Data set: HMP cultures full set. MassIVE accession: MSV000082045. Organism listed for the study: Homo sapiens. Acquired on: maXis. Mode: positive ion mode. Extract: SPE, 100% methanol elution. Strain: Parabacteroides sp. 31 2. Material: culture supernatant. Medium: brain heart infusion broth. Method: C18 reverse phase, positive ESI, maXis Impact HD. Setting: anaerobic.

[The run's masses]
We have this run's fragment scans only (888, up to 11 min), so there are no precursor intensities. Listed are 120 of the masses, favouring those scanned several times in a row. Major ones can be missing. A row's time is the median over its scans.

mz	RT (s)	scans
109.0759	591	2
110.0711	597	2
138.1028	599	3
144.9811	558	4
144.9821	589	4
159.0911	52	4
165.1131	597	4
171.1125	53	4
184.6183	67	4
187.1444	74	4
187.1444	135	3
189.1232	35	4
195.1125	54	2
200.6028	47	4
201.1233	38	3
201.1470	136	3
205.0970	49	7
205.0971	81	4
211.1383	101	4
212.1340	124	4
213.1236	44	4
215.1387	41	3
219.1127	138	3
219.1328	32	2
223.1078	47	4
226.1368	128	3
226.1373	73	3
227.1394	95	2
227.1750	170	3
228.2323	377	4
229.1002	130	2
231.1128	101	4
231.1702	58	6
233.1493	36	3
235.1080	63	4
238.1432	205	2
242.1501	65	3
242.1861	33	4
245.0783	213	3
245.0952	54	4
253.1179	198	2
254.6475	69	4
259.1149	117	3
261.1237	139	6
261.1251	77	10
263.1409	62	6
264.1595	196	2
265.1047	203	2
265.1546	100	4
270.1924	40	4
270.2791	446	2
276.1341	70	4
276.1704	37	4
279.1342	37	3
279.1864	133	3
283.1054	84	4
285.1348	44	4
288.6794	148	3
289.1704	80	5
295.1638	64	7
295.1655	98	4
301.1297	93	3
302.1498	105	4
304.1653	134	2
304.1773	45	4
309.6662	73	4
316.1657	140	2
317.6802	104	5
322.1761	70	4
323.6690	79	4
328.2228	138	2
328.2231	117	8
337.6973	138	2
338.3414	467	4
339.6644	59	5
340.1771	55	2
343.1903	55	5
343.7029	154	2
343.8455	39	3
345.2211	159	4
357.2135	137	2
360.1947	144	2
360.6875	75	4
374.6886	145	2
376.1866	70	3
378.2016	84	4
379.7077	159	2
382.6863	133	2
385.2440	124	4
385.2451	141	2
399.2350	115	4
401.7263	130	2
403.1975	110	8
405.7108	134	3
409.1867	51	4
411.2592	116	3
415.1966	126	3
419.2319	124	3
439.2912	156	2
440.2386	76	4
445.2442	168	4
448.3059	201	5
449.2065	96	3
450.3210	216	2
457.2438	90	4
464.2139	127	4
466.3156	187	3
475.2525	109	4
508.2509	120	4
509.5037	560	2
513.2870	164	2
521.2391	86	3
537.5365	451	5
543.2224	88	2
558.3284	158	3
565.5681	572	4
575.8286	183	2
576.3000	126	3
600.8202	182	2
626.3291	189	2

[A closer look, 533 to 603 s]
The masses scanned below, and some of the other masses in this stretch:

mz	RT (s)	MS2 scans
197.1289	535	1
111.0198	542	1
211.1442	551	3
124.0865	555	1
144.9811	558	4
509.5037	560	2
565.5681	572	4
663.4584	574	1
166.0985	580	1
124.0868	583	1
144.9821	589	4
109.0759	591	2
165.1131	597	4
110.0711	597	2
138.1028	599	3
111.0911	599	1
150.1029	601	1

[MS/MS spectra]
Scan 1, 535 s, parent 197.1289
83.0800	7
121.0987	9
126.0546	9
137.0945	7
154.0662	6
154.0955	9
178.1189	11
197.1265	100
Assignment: Tentative composition C10H17N2O2+. This scan alone may not settle the call.

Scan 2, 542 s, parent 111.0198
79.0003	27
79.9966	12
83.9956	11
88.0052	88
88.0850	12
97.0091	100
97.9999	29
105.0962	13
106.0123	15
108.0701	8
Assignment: Tentative composition C2H8O3P+. This scan alone may not settle the call. Much of the strong signal is not assigned to this ion.

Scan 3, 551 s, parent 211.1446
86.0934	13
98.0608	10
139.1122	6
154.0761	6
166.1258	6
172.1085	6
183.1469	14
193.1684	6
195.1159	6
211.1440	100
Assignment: Tentative composition C11H19N2O2+.

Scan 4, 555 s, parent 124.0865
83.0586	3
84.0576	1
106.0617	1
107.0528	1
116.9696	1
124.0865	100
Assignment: The ion is C6H10N3+. This scan alone may not settle the call.

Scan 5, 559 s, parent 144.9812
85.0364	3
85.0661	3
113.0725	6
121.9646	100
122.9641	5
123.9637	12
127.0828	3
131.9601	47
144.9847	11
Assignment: Likely inorganic or metal-containing ion. (p = 0.80)

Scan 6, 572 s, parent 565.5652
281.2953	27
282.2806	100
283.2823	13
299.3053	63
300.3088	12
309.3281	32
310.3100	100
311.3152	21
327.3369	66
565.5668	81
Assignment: The ion is C36H73N2O2+. (p = 1.00).
Annotated peaks: m/z 565.5668 C36H73N2O2+ precursor; m/z 327.3369 C20H43N2O+; m/z 310.3100 C20H40NO+; m/z 299.3053 C18H39N2O+; m/z 281.2953 C18H37N2+

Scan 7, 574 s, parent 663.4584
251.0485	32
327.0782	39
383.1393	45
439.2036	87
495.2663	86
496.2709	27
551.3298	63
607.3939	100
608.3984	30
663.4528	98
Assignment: [M+H]+ of C42H63O4P, probably Tris(2,4-di-tert-butylphenyl)phosphate, CC(C)(C)c1ccc(OP(=O)(Oc2ccc(C(C)(C)C)cc2C(C)(C)C)Oc2ccc(C(C)(C)C)cc2C(C)(C)C)c(C(C)(C)C)c1. (p = 0.79). Class: Organic phosphoric acids and derivatives.
Structure candidates for C42H63O4P [M+H]+, most likely first: Tris(2,4-di-tert-butylphenyl)phosphate, CC(C)(C)c1ccc(OP(=O)(Oc2ccc(C(C)(C)C)cc2C(C)(C)C)Oc2ccc(C(C)(C)C)cc2C(C)(C)C)c(C(C)(C)C)c1: 79%; not listed: 21%
Annotated peaks: m/z 663.4528 C42H64O4P+ precursor; m/z 551.3298 C34H48O4P+; m/z 495.2663 C30H40O4P+; m/z 439.2036 C26H32O4P+; m/z 383.1393 C22H24O4P+

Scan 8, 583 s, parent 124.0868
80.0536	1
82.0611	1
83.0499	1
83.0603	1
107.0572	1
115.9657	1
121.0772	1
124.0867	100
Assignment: The ion is C6H10N3+.

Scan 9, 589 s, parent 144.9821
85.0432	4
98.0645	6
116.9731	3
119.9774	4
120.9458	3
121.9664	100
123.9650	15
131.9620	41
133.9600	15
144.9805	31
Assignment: Likely inorganic or metal-containing ion. (p = 0.80)

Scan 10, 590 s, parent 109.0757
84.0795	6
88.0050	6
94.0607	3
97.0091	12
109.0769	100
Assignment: Tentative composition C6H9N2+.

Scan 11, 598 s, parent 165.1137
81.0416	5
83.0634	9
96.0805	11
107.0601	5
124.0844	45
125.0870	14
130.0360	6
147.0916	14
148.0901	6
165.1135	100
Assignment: The ion is C8H13N4+. This scan alone may not settle the call.

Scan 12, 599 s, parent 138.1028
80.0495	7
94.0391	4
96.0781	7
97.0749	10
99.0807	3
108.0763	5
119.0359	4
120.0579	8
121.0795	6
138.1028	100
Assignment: The ion is C7H12N3+.

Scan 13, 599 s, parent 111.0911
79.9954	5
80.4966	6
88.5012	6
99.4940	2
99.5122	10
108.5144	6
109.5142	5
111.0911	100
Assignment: The ion is C6H11N2+. This scan alone may not settle the call.

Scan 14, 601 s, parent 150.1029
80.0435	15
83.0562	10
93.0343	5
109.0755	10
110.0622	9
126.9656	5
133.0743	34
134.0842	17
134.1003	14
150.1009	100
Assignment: Ion C8H12N3+, likely [M+H]+ of C8H11N3; structure open. (p = 0.83).
Structure candidates for C8H11N3 [M+H]+, most likely first: Cyprodinil-TP CGA 249287, Cc1cc(C2CC2)nc(N)n1: 20%; 5-(1-aminoethenyl)benzene-1,3-diamine, C=C(N)c1cc(N)cc(N)c1: 7%; 2-methyl-3aH-pyrazolo[1,5-a]pyridin-1-amine, CC1=CC2C=CC=CN2N1N: 5%; not listed: 68%
Annotated peaks: m/z 150.1009 C8H12N3+ precursor; m/z 134.0842 C8H10N2+•; m/z 133.0743 C8H9N2+; m/z 109.0755 C6H9N2+

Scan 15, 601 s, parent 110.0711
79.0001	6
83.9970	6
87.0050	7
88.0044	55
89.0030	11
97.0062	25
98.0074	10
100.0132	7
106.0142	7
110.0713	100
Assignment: The ion is C5H8N3+. This scan alone may not settle the call.

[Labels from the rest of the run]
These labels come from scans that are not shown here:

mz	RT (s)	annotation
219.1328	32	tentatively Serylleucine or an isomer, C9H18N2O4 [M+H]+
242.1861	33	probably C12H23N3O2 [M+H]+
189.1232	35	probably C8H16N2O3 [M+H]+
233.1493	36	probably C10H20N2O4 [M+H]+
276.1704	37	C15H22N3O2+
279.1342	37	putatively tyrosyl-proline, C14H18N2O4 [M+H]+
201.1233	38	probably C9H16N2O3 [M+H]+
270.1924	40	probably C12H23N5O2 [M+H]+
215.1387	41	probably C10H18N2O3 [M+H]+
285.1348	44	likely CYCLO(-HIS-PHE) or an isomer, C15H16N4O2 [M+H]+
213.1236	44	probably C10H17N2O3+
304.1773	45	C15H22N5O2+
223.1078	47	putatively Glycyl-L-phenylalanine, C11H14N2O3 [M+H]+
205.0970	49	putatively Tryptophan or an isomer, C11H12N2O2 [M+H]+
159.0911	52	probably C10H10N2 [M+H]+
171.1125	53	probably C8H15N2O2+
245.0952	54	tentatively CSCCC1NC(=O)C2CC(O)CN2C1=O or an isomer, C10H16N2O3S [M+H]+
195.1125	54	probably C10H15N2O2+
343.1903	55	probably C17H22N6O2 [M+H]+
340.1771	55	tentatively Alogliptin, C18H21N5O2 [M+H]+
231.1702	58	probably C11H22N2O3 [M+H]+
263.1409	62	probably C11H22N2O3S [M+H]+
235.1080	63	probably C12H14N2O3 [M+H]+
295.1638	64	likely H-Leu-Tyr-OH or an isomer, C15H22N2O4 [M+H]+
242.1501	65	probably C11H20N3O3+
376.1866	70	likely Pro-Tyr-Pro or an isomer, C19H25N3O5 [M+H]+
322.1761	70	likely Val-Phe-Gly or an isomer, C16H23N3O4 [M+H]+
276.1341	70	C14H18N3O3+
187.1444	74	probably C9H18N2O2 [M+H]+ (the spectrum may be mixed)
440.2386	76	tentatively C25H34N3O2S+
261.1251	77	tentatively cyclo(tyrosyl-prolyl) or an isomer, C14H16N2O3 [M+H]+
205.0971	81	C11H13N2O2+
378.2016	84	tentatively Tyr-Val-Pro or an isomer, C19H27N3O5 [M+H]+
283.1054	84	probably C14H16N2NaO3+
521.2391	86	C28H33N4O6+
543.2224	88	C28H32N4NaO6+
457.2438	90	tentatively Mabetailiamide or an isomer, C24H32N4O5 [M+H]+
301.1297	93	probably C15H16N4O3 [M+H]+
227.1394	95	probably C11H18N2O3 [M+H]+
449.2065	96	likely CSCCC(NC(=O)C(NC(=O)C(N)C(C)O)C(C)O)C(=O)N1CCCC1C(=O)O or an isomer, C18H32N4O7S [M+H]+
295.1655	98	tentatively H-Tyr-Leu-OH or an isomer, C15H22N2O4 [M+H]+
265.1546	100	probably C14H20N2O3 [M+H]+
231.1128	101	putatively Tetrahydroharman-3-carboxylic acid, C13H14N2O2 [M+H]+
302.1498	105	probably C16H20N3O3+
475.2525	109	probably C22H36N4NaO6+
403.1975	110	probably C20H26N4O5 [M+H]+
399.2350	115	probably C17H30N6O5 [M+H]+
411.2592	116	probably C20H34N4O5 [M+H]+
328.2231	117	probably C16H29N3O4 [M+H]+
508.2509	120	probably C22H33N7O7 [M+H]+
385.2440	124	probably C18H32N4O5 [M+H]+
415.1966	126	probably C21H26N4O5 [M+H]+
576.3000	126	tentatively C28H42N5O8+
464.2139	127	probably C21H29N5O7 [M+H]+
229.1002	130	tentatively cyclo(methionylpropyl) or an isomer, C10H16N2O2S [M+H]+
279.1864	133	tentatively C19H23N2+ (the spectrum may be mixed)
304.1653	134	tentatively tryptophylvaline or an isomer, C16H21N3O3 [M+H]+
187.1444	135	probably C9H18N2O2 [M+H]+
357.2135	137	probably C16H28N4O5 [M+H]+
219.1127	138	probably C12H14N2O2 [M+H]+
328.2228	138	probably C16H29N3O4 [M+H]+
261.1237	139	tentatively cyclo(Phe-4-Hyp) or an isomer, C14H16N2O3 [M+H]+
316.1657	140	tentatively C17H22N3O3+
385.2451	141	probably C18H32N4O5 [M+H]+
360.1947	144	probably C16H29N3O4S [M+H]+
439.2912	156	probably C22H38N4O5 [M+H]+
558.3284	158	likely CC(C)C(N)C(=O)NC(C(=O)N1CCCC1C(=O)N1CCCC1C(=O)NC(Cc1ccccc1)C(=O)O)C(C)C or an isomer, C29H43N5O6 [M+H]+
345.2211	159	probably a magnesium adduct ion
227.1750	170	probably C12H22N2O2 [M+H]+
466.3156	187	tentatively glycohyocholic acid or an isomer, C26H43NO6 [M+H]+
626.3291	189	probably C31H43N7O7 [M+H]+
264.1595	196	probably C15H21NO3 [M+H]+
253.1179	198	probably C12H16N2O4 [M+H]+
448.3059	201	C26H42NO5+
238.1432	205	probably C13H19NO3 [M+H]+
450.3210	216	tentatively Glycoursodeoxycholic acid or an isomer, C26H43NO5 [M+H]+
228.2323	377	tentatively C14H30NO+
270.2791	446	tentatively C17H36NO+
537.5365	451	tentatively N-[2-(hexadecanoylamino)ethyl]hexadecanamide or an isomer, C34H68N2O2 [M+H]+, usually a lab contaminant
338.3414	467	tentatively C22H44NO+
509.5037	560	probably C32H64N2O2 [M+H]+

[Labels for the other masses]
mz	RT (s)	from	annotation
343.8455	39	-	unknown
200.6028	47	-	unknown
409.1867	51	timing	probably [2M+H]+ of the molecule that gives 205.0970 (putatively Tryptophan or an isomer)
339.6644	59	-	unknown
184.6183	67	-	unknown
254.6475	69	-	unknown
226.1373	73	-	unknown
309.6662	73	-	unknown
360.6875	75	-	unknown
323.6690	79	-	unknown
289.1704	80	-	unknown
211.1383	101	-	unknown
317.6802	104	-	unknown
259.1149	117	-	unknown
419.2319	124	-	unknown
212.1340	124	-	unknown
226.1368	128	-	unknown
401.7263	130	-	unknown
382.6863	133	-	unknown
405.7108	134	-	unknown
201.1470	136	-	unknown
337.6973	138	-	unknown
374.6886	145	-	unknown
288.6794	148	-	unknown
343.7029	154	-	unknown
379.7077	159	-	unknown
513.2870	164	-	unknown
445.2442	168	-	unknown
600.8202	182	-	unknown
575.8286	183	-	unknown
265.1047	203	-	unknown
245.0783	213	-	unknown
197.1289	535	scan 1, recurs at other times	tentatively C10H17N2O2+ (perhaps background, or a peak's tail)
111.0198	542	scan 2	tentatively C2H8O3P+ (the spectrum may be mixed)
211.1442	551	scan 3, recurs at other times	tentatively C11H19N2O2+ (perhaps background, or a peak's tail)
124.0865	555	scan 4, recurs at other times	probably C6H10N3+ (perhaps background, or a peak's tail)
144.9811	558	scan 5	probably an inorganic or metal-containing ion
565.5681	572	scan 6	C36H73N2O2+
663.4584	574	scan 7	likely Tris(2,4-di-tert-butylphenyl)phosphate, C42H63O4P [M+H]+, usually a lab contaminant
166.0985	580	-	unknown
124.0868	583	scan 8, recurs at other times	probably C6H10N3+ (perhaps background, or a peak's tail)
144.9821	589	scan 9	probably an inorganic or metal-containing ion
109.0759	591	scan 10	tentatively C6H9N2+
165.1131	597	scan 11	probably C8H13N4+
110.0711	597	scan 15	probably C5H8N3+
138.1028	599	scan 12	probably C7H12N3+
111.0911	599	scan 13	probably C6H11N2+
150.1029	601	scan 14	probably C8H11N3 [M+H]+

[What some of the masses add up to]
- At 49 s, 2 masses probably come from one molecule, putatively Tryptophan or an isomer (C11H12N2O2): 205.0970 [M+H]+ and 409.1867 [2M+H]+.